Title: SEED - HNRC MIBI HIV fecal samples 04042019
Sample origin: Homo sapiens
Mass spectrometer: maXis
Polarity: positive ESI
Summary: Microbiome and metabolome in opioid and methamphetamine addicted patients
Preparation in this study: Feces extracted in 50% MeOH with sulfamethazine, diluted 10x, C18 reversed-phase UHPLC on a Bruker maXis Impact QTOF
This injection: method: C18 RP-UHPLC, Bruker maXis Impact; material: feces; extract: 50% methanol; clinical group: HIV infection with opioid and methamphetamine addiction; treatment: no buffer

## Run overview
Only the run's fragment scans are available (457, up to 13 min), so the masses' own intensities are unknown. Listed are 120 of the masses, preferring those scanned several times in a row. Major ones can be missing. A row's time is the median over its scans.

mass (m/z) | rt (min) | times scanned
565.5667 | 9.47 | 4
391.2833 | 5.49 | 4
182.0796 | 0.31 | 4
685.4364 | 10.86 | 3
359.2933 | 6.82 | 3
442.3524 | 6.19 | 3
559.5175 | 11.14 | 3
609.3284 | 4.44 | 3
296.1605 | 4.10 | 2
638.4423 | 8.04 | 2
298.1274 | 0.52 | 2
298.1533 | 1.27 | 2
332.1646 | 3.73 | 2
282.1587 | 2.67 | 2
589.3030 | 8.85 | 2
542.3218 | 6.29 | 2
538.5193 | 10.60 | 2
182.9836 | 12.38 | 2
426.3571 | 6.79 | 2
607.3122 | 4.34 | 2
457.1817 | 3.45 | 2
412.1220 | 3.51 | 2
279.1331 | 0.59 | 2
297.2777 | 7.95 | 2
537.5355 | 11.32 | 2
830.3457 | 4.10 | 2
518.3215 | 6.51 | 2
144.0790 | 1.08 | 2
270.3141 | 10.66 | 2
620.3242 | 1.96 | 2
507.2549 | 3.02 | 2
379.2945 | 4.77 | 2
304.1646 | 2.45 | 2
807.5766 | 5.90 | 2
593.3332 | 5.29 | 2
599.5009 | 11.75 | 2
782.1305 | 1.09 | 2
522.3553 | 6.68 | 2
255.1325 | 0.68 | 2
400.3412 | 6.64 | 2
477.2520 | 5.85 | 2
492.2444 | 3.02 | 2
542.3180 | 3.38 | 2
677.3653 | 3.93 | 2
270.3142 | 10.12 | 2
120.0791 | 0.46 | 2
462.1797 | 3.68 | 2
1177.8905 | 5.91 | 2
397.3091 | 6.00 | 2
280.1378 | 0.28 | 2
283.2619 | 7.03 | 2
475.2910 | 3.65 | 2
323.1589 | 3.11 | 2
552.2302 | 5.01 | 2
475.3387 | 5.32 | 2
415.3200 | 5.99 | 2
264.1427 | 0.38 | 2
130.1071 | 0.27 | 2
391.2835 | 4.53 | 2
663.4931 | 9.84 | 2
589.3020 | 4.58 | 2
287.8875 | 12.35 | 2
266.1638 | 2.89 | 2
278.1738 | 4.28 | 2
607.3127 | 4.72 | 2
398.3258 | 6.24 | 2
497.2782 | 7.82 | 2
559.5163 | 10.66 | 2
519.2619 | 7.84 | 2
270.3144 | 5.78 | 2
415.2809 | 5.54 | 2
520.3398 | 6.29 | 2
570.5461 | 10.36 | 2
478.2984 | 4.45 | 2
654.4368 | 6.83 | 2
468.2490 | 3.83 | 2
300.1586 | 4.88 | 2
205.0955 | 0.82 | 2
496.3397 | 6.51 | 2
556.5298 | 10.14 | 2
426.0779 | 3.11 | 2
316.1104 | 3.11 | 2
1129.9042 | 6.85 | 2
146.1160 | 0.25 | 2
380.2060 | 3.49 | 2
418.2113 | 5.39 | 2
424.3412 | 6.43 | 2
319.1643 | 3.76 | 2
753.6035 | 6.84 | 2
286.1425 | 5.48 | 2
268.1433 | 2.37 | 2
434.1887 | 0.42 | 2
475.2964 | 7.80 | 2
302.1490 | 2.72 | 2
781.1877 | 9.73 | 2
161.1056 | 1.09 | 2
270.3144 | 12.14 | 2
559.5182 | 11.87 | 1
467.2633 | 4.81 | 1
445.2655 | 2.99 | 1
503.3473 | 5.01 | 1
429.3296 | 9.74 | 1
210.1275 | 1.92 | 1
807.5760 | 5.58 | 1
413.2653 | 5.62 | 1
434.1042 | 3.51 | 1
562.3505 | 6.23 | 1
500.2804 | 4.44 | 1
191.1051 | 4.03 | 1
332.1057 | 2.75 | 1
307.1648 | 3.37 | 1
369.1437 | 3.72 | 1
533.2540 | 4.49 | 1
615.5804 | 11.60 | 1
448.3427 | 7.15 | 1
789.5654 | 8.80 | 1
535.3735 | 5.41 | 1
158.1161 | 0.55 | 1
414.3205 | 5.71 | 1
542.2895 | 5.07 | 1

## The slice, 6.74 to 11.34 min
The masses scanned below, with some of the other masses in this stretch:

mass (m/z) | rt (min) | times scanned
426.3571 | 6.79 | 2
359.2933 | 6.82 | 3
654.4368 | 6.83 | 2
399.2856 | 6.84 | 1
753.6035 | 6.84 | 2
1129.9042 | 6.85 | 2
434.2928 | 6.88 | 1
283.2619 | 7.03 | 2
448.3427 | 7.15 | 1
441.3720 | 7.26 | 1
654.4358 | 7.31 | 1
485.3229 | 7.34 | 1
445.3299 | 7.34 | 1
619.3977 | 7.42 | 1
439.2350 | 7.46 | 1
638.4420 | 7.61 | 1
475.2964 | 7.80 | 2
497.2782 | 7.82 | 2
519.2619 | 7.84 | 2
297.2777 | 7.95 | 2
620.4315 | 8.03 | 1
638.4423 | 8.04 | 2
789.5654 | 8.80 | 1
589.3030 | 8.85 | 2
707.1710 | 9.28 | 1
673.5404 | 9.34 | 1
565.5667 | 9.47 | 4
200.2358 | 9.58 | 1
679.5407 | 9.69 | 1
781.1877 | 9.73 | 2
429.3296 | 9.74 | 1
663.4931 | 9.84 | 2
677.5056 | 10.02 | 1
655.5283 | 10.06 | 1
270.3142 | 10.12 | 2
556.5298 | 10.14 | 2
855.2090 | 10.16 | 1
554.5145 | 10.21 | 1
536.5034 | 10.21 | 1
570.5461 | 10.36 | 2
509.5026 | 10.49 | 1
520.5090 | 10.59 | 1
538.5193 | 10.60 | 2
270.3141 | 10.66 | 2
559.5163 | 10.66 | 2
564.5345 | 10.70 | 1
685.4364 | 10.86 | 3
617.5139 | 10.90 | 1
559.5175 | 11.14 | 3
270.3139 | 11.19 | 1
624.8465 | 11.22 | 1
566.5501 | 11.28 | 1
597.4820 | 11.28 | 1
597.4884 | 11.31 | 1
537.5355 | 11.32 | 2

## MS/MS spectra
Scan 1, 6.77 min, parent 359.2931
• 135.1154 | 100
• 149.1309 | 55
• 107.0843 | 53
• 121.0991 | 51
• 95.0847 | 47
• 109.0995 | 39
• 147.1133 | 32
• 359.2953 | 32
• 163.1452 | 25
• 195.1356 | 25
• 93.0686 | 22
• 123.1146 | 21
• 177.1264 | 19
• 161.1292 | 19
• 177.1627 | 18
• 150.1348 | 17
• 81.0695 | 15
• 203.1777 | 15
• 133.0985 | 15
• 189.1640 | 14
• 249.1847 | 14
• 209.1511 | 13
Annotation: Ion formula C24H39O2+; adduct and structure open. Estimated probability 1.00.
Peak assignments:
- m/z 81.0695 C6H9+
- m/z 93.0686 C7H9+
- m/z 95.0847 C7H11+
- m/z 107.0843 C8H11+
- m/z 109.0995 C8H13+
- m/z 121.0991 C9H13+
- m/z 123.1146 C9H15+
- m/z 133.0985 C10H13+
- m/z 135.1154 C10H15+
- m/z 149.1309 C11H17+
- m/z 163.1452 C12H19+
- m/z 177.1264 C12H17O+
- m/z 177.1627 C13H21+
- m/z 195.1356 C12H19O2+
- m/z 203.1777 C15H23+
- m/z 209.1511 C13H21O2+
- m/z 249.1847 C16H25O2+
- m/z 359.2953 C24H39O2+ (precursor)

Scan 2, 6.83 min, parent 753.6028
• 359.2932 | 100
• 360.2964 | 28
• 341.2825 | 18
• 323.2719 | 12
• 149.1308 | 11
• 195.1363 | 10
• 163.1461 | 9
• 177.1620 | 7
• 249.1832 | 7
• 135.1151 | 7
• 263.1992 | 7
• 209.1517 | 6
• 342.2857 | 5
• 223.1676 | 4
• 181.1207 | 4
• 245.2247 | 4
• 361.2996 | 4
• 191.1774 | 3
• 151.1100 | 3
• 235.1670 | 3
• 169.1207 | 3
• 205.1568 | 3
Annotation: Ion formula C48H81O6+; adduct and structure open. Estimated probability 1.00. Likely class: Steroids and steroid derivatives.
Peak assignments:
- m/z 135.1151 C10H15+
- m/z 149.1308 C11H17+
- m/z 163.1461 C12H19+
- m/z 177.1620 C13H21+
- m/z 181.1207 C11H17O2+
- m/z 195.1363 C12H19O2+
- m/z 209.1517 C13H21O2+
- m/z 223.1676 C14H23O2+
- m/z 249.1832 C16H25O2+
- m/z 263.1992 C17H27O2+
- m/z 323.2719 C24H35+
- m/z 341.2825 C24H37O+
- m/z 359.2932 C24H39O2+

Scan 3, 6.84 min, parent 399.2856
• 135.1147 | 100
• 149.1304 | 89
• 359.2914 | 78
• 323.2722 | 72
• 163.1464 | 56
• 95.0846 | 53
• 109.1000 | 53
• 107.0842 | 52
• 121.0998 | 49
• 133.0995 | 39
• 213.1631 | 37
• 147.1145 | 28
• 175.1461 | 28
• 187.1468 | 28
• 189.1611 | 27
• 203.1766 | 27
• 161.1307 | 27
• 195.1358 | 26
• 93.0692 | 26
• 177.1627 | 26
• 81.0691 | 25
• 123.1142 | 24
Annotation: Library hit: Lithocholic acid; C24H40O3; [M+Na]+; CC(CCC(=O)O)C1CCC2C3CCC4CC(O)CCC4(C)C3CCC12C.
Peak assignments:
- m/z 95.0846 C7H11+
- m/z 107.0842 C8H11+
- m/z 109.1000 C8H13+
- m/z 121.0998 C9H13+
- m/z 133.0995 C10H13+
- m/z 135.1147 C10H15+
- m/z 147.1145 C11H15+
- m/z 149.1304 C11H17+
- m/z 161.1307 C12H17+
- m/z 163.1464 C12H19+
- m/z 175.1461 C13H19+
- m/z 177.1627 C13H21+
- m/z 187.1468 C14H19+
- m/z 195.1358 C12H19O2+
- m/z 213.1631 C16H21+
- m/z 323.2722 C24H35+

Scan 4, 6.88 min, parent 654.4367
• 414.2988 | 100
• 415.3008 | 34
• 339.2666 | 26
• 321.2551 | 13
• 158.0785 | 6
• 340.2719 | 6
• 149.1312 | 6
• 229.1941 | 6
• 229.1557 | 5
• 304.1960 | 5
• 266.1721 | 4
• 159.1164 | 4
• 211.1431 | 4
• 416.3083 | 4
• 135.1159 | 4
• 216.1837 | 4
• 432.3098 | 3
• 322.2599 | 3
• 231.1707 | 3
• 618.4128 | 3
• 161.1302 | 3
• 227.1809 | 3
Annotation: Fragments with one fitting formula: 149.1312 C11H17+. Tentative formulas, best first: C39H60NO7+, score 0.15. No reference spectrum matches.

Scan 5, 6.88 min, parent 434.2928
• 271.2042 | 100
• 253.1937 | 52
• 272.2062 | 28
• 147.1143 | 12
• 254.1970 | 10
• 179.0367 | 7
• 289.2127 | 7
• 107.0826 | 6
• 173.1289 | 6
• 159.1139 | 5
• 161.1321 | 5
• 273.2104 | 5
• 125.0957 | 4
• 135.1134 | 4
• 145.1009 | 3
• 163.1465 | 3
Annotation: Tentative composition C22H44NO5S+. Estimated probability 0.88. Likely class: Carboxylic acids and derivatives. This scan alone may not settle the call.
Peak assignments:
- m/z 147.1143 C11H15+
- m/z 159.1139 C12H15+
- m/z 161.1321 C12H17+
- m/z 179.0367 C6H11O4S+
- m/z 289.2127 C19H29O2+

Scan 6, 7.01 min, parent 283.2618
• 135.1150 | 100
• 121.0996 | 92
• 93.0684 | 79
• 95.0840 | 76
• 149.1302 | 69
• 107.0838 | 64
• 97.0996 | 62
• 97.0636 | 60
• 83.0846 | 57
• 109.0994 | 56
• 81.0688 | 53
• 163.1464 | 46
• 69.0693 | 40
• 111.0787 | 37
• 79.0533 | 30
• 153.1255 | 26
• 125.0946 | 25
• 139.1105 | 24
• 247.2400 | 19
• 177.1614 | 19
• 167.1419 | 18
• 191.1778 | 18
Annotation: Ion formula C18H35O2+; adduct and structure open. Estimated probability 1.00.
Peak assignments:
- m/z 69.0693 C5H9+
- m/z 79.0533 C6H7+
- m/z 81.0688 C6H9+
- m/z 83.0846 C6H11+
- m/z 93.0684 C7H9+
- m/z 95.0840 C7H11+
- m/z 97.0636 C6H9O+
- m/z 97.0996 C7H13+
- m/z 107.0838 C8H11+
- m/z 109.0994 C8H13+
- m/z 111.0787 C7H11O+
- m/z 121.0996 C9H13+
- m/z 125.0946 C8H13O+
- m/z 135.1150 C10H15+
- m/z 139.1105 C9H15O+
- m/z 149.1302 C11H17+
- m/z 153.1255 C10H17O+
- m/z 167.1419 C11H19O+
- m/z 247.2400 C18H31+ (loss of 2 H2O)

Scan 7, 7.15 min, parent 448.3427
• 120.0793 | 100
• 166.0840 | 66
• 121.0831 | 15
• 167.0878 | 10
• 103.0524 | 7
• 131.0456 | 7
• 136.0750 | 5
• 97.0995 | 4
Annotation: Ion formula C27H46NO4+; adduct and structure open. Estimated probability 1.00.
Peak assignments:
- m/z 97.0995 C7H13+
- m/z 103.0524 C8H7+
- m/z 120.0793 C8H10N+
- m/z 136.0750 C8H10NO+
- m/z 166.0840 C9H12NO2+

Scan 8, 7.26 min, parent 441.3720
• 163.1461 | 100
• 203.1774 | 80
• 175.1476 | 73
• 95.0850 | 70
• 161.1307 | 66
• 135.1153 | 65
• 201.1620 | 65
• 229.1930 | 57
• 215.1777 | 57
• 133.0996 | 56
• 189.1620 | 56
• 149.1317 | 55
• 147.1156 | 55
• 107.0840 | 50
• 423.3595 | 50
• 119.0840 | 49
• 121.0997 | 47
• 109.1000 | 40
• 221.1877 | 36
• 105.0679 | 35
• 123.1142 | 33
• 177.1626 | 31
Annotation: [M+H]+, C30H48O2, CC1(C)C=CC2(C)CCC3(C)C(=CCC4C5(C)CCC(O)C(C)(CO)C5CCC43C)C2C1, Soyaspongenol C [level 2].
Peak assignments:
- m/z 95.0850 C7H11+
- m/z 105.0679 C8H9+
- m/z 107.0840 C8H11+
- m/z 109.1000 C8H13+
- m/z 119.0840 C9H11+
- m/z 121.0997 C9H13+
- m/z 133.0996 C10H13+
- m/z 135.1153 C10H15+
- m/z 147.1156 C11H15+
- m/z 149.1317 C11H17+
- m/z 161.1307 C12H17+
- m/z 163.1461 C12H19+
- m/z 175.1476 C13H19+
- m/z 177.1626 C13H21+
- m/z 189.1620 C14H21+
- m/z 201.1620 C15H21+
- m/z 203.1774 C15H23+
- m/z 215.1777 C16H23+
- m/z 221.1877 C15H25O+
- m/z 229.1930 C17H25+
- m/z 423.3595 C30H47O+ (loss of H2O)

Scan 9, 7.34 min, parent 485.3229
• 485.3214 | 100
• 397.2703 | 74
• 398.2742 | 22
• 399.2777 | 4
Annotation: Likely formula C28H46O5 ([M+Na]+, ion C28H46NaO5+). Estimated probability 0.97.
Structure candidates for C28H46O5 [M+Na]+, most likely first:
- CCCC(=O)OC1CCC2(C)C(C1)CC(O)C1C2CCC2(C)C(C(C)CCC(=O)O)CCC12 (in silico), p=0.06
- CC(CCC(=O)OCC=CCO)C1CCC2C3CCC4CC(O)CCC4(C)C3CC(O)C12C, p=0.04
- CCCC(=O)OC1CCC2(C)C(CCC3C2CC(O)C2(C)C(C(C)CCC(=O)O)CCC32)C1 (in silico), p=0.04
- other, p=0.86

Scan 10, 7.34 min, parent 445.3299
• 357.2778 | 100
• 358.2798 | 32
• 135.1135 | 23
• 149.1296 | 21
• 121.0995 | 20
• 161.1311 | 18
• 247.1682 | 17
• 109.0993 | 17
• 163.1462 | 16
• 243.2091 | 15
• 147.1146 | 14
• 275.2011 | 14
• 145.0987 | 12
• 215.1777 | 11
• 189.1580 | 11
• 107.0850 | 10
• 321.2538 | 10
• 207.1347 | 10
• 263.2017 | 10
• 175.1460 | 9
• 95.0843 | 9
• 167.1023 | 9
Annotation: [M+H-H2O]+ of C28H46O5; best candidate, uncertain: CC(CCC(=O)OCC=CCO)C1CCC2C3CCC4CC(O)CCC4(C)C3CC(O)C12C. Estimated probability 0.58. Likely class: Steroids and steroid derivatives.
Peak assignments:
- m/z 95.0843 C7H11+
- m/z 107.0850 C8H11+
- m/z 109.0993 C8H13+
- m/z 121.0995 C9H13+
- m/z 145.0987 C11H13+
- m/z 147.1146 C11H15+
- m/z 149.1296 C11H17+
- m/z 161.1311 C12H17+
- m/z 163.1462 C12H19+
- m/z 175.1460 C13H19+
- m/z 207.1347 C13H19O2+
- m/z 215.1777 C16H23+
- m/z 243.2091 C18H27+
- m/z 247.1682 C16H23O2+
- m/z 357.2778 C24H37O2+ (loss of C4H8O2)
Structure candidates for C28H46O5 [M+H-H2O]+, most likely first:
- CC(CCC(=O)OCC=CCO)C1CCC2C3CCC4CC(O)CCC4(C)C3CC(O)C12C, p=0.58
- CC(CCC(=O)OCC=CCO)C1CCC2C3C(O)CC4CC(O)CCC4(C)C3CCC12C, p=0.16
- other, p=0.26

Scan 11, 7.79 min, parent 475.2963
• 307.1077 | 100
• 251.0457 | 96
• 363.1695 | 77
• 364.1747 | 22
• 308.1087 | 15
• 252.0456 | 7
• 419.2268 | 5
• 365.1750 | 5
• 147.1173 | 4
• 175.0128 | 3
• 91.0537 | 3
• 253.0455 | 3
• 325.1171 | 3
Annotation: Likely formula C28H43O4P ([M+H]+, ion C28H44O4P+). Estimated probability 0.90.
Peak assignments:
- m/z 307.1077 C16H20O4P+
- m/z 363.1695 C20H28O4P+
- m/z 419.2268 C24H36O4P+ (loss of C4H8)

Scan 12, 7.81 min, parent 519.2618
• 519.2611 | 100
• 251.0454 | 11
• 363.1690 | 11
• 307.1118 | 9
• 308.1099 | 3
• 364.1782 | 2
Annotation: Appears at about the same time as scan 11, and the two masses fit one molecule, C28H43O4P, as [M+H]+ there and [M+2Na-H]+ here. Going by this scan only: Tentative composition C32H36N2NaO3+. This ion alone may not settle the call. Estimated probability 0.76.

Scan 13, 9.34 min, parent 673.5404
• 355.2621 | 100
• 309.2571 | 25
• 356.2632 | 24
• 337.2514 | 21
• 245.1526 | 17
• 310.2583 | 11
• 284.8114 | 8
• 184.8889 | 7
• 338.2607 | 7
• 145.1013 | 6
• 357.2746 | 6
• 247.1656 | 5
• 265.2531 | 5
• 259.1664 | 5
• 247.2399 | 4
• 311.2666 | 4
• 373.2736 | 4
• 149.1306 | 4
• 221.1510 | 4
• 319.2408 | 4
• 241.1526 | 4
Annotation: Level 3: related to *OC1CCC2(C)C(C1)CC(O)C1C2CC(O)C2(C)C(C(C)CCC(=O)O)CCC12 with * = one 19:1 acyl chain, with -CH2 (-14.0157 Da). Formula C42H72O6, [M+H]+. The formula is firmer than the structure.
Peak assignments:
- m/z 149.1306 C11H17+
- m/z 221.1510 C14H21O2+
- m/z 245.1526 C16H21O2+
- m/z 247.1656 C16H23O2+
- m/z 259.1664 C17H23O2+
- m/z 319.2408 C24H31+
- m/z 337.2514 C24H33O+
- m/z 355.2621 C24H35O2+
- m/z 357.2746 C24H37O2+

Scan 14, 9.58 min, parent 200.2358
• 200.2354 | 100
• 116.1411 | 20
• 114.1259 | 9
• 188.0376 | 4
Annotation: Ion formula C13H30N+; adduct and structure open. Estimated probability 0.91.
Peak assignments:
- m/z 114.1259 C7H16N+ (loss of C6H14)
- m/z 116.1411 C7H18N+ (loss of C6H12)
- m/z 200.2354 C13H30N+ (precursor)

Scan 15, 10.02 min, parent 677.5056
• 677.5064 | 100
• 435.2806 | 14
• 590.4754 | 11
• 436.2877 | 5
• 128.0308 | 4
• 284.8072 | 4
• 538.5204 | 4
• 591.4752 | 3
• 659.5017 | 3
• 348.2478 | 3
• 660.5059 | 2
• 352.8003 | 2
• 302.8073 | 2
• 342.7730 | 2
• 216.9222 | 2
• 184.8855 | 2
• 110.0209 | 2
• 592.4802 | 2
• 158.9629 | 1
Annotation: Likely formula C37H70N2O7 ([M+Na]+, ion C37H70N2NaO7+). Estimated probability 0.91. Likely class: Carboxylic acids and derivatives.
Peak assignments:
- m/z 110.0209 C3H5NNaO2+
- m/z 128.0308 C3H7NNaO3+
- m/z 435.2806 C22H40N2NaO5+
- m/z 590.4754 C36H64NO5+
- m/z 677.5064 C37H70N2NaO7+ (precursor)
Structure candidates for C37H70N2O7 [M+Na]+, most likely first:
- CC(C)CCCCCCCCCCCC(=O)OC(CCCCCCCCCCCC(C)C)CC(=O)NCC(=O)NC(CO)C(=O)O, p=0.54
- NAGlySer 15:0/17:0, CCCCCCCCCCCCCCC(=O)OC(CCCCCCCC)CCCCCCCC(=O)NCC(=O)NC(CO)C(=O)O, p=0.09
- CCCC(C)CCCCCCCCCC(CC(=O)NCC(=O)NC(CO)C(=O)O)OC(=O)CCCCCCCCCCCC(C)C, p=0.06
- other, p=0.31

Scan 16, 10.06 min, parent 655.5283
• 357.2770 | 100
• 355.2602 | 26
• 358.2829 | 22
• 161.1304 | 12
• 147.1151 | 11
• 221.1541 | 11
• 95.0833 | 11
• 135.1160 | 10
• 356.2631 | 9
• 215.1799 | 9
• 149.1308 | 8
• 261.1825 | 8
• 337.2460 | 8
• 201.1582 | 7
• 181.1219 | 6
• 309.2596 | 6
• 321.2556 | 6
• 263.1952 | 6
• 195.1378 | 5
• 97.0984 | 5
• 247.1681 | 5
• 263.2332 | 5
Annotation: Elutes with scan 15, and together they fit one molecule, C37H70N2O7, as [M+Na]+ there and [M+H]+ here. From this scan alone: [M+H]+ of C42H70O5; probably CCCCCC=CCC=CCCCCCCCC(=O)OC1CCC2(C)C(CCC3C2CC(O)C2(C)C(C(C)CCC(=O)O)CCC32)C1 or a near isomer. Estimated probability 0.73.
Peak assignments:
- m/z 95.0833 C7H11+
- m/z 135.1160 C10H15+
- m/z 147.1151 C11H15+
- m/z 149.1308 C11H17+
- m/z 161.1304 C12H17+
- m/z 181.1219 C11H17O2+
- m/z 195.1378 C12H19O2+
- m/z 247.1681 C16H23O2+
- m/z 261.1825 C17H25O2+
- m/z 263.2332 C18H31O+
- m/z 321.2556 C24H33+
- m/z 355.2602 C24H35O2+
- m/z 357.2770 C24H37O2+
Structure candidates for C42H70O5 [M+H]+, most likely first:
- CCCCCC=CCC=CCCCCCCCC(=O)OC1CCC2(C)C(CCC3C2CC(O)C2(C)C(C(C)CCC(=O)O)CCC32)C1, p=0.37
- CCCCCC=CCC=CCCCCCCCC(=O)OC1CCC2(C)C(C1)CC(O)C1C2CCC2(C)C(C(C)CCC(=O)O)CCC12 (in silico), p=0.08
- other, p=0.55

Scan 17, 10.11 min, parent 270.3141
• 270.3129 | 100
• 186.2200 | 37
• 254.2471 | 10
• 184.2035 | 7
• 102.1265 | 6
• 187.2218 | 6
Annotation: Ion formula C18H40N+; adduct and structure open. Estimated probability 1.00. Likely class: Organonitrogen compounds.
Peak assignments:
- m/z 102.1265 C6H16N+
- m/z 184.2035 C12H26N+ (loss of C6H14)
- m/z 186.2200 C12H28N+ (loss of C6H12)
- m/z 270.3129 C18H40N+ (precursor)

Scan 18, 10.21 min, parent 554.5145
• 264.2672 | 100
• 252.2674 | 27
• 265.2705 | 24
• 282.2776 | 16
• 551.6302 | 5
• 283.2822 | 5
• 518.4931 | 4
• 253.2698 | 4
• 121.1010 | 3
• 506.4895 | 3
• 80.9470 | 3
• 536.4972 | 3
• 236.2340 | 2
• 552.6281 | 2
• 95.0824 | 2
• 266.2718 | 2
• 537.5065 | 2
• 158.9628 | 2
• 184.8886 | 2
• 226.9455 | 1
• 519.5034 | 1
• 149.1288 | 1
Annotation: Likely formula C34H67NO4 ([M+H]+, ion C34H68NO4+). Estimated probability 0.99.
Peak assignments:
- m/z 252.2674 C17H34N+
- m/z 264.2672 C18H34N+
- m/z 282.2776 C18H36NO+

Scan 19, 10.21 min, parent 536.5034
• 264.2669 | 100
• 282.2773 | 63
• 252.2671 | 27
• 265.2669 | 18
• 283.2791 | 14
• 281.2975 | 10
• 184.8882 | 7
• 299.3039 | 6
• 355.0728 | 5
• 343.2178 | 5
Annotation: Appears at about the same time as scan 18, and together they fit one molecule, C34H67NO4, as [M+H]+ there and [M+H-H2O]+ here. From this scan alone: The fragments point to ceramide: Cer 18:1;O2/16:1, C34H65NO3, [M+H]+. Double-bond positions are not determined.
Peak assignments:
- m/z 252.2671 C17H34N+
- m/z 264.2669 C18H34N+
- m/z 282.2773 C18H36NO+

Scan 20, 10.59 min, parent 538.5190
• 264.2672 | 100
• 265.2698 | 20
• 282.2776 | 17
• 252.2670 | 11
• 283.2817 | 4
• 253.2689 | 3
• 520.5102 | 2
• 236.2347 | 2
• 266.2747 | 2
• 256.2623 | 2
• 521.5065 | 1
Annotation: Lipid: Cer 18:1;O2/16:0 (C34H67NO3, [M+H]+).
Peak assignments:
- m/z 252.2670 C17H34N+
- m/z 264.2672 C18H34N+
- m/z 282.2776 C18H36NO+

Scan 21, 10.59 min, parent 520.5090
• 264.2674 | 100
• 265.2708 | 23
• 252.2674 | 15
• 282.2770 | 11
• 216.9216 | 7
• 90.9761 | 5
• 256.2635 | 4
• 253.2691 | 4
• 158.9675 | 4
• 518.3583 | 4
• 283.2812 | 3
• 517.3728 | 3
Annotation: Comes out with scan 20, and together they fit one molecule, C34H67NO3, as [M+H]+ there and [M+H-H2O]+ here. [M+H-H2O]+ of Cer 18:1;O2/16:0, C34H67NO3 (rule-based lipid annotation).
Peak assignments:
- m/z 252.2674 C17H34N+
- m/z 264.2674 C18H34N+
- m/z 282.2770 C18H36NO+

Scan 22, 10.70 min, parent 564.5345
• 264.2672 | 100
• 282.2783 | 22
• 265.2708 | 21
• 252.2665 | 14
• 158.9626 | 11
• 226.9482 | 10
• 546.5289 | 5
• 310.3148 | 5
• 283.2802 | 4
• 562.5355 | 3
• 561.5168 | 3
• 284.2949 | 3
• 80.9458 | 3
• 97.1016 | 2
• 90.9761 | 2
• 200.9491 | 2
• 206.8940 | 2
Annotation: Fragments are those of a ceramide. Mass fits Cer 18:1;O2/18:1, C36H69NO3, as [M+H]+.
Peak assignments:
- m/z 252.2665 C17H34N+
- m/z 264.2672 C18H34N+
- m/z 282.2783 C18H36NO+

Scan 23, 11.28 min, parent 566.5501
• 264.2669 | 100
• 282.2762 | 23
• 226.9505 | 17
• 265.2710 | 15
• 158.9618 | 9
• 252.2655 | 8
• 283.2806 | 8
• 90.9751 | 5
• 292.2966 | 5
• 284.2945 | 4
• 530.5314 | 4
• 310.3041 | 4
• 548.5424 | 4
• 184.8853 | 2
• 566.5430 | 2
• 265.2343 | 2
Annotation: The fragments point to ceramide: Cer 18:1;O2/18:0, C36H71NO3, [M+H]+.
Peak assignments:
- m/z 252.2655 C17H34N+
- m/z 264.2669 C18H34N+
- m/z 282.2762 C18H36NO+
- m/z 284.2945 C18H38NO+
- m/z 292.2966 C20H38N+
- m/z 566.5430 C36H72NO3+ (precursor)

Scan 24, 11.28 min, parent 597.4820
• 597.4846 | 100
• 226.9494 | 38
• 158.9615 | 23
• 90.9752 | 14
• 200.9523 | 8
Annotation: Tentative composition C37H66NaO4+. This ion alone may not settle the call.

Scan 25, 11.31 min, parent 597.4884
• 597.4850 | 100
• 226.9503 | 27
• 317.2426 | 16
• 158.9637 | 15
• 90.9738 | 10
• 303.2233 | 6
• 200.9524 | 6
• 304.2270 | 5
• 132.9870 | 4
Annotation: Tentative composition C37H66NaO4+. This ion alone may not settle the call.

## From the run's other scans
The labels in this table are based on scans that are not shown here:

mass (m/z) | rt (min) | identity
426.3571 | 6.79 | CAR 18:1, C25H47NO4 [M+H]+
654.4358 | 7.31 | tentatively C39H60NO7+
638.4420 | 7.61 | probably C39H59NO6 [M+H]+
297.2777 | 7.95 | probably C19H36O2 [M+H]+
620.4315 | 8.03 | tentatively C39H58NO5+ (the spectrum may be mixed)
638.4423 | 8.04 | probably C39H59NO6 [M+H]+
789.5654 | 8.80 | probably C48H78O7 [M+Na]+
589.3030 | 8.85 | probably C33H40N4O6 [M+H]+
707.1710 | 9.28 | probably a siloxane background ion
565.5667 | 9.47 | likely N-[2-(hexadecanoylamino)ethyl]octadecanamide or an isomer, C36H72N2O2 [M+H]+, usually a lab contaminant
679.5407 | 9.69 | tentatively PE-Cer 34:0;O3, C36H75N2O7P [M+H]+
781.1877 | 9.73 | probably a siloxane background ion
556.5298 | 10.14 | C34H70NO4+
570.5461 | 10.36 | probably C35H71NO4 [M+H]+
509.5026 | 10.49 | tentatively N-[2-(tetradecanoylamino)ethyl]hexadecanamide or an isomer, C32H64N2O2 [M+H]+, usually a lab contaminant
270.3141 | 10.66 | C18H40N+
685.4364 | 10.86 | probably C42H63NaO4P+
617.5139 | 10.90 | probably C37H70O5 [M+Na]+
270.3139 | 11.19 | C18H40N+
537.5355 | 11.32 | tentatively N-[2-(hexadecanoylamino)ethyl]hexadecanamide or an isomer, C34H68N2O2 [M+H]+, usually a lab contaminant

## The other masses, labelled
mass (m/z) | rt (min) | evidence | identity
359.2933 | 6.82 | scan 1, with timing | probably [M+H-H2O]+ of the molecule that gives 399.2856 (putatively Lithocholic acid)
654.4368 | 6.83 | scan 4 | no label
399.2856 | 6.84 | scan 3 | putatively Lithocholic acid, C24H40O3 [M+Na]+
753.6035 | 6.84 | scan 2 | C48H81O6+
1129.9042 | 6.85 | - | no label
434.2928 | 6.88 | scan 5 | tentatively C22H44NO5S+
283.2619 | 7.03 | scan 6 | C18H35O2+
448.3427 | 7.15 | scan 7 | C27H46NO4+
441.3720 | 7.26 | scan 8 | putatively Soyaspongenol C, C30H48O2 [M+H]+
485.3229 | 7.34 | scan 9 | probably C28H46O5 [M+Na]+
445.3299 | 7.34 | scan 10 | tentatively CC(CCC(=O)OCC=CCO)C1CCC2C3CCC4CC(O)CCC4(C)C3CC(O)C12C, C28H46O5 [M+H-H2O]+
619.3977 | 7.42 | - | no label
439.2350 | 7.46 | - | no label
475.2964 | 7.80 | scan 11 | probably C28H43O4P [M+H]+
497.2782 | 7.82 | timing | probably [M+Na]+ of the molecule that gives 475.2964 (C28H43O4P)
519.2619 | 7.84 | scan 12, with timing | tentatively C32H36N2NaO3+, though it may just be [M+2Na-H]+ of the molecule that gives 475.2964 (C28H43O4P)
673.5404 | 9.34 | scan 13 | probably C42H72O6 [M+H]+
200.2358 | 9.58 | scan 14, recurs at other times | C13H30N+ (perhaps background, or a peak's tail)
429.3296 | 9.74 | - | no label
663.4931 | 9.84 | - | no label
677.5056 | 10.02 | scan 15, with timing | probably C37H70N2O7 [M+Na]+, though it may just be [M+Na]+ of the molecule that gives 655.5283 (C42H70O5)
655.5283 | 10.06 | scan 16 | likely CCCCCC=CCC=CCCCCCCCC(=O)OC1CCC2(C)C(CCC3C2CC(O)C2(C)C(C(C)CCC(=O)O)CCC32)C1 or an isomer, C42H70O5 [M+H]+
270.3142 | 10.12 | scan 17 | C18H40N+
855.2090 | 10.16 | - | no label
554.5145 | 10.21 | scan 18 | probably C34H67NO4 [M+H]+
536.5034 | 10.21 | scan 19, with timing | Cer 18:1;O2/16:1, C34H65NO3 [M+H]+, though it may just be [M+H-H2O]+ of the molecule that gives 554.5145 (C34H67NO4)
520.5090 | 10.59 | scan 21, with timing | probably [M+H-H2O]+ of the molecule that gives 538.5193 (Cer 18:1;O2/16:0)
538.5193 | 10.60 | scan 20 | Cer 18:1;O2/16:0, C34H67NO3 [M+H]+
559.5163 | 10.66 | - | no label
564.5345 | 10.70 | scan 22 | Cer 18:1;O2/18:1, C36H69NO3 [M+H]+
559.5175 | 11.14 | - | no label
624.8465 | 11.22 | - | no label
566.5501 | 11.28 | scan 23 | Cer 18:1;O2/18:0, C36H71NO3 [M+H]+
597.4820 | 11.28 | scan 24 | tentatively C37H66NaO4+
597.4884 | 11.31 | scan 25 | tentatively C37H66NaO4+

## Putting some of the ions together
- At 6.84 min, 2 masses probably come from one molecule, putatively Lithocholic acid (C24H40O3): 399.2856 [M+Na]+ and 359.2933 [M+H-H2O]+.
- At 7.80 min, 2 masses probably come from one molecule, C28H43O4P: 475.2964 [M+H]+ and 497.2782 [M+Na]+.
- At 10.60 min, 2 masses probably come from one molecule, Cer 18:1;O2/16:0 (C34H67NO3): 538.5193 [M+H]+ and 520.5090 [M+H-H2O]+.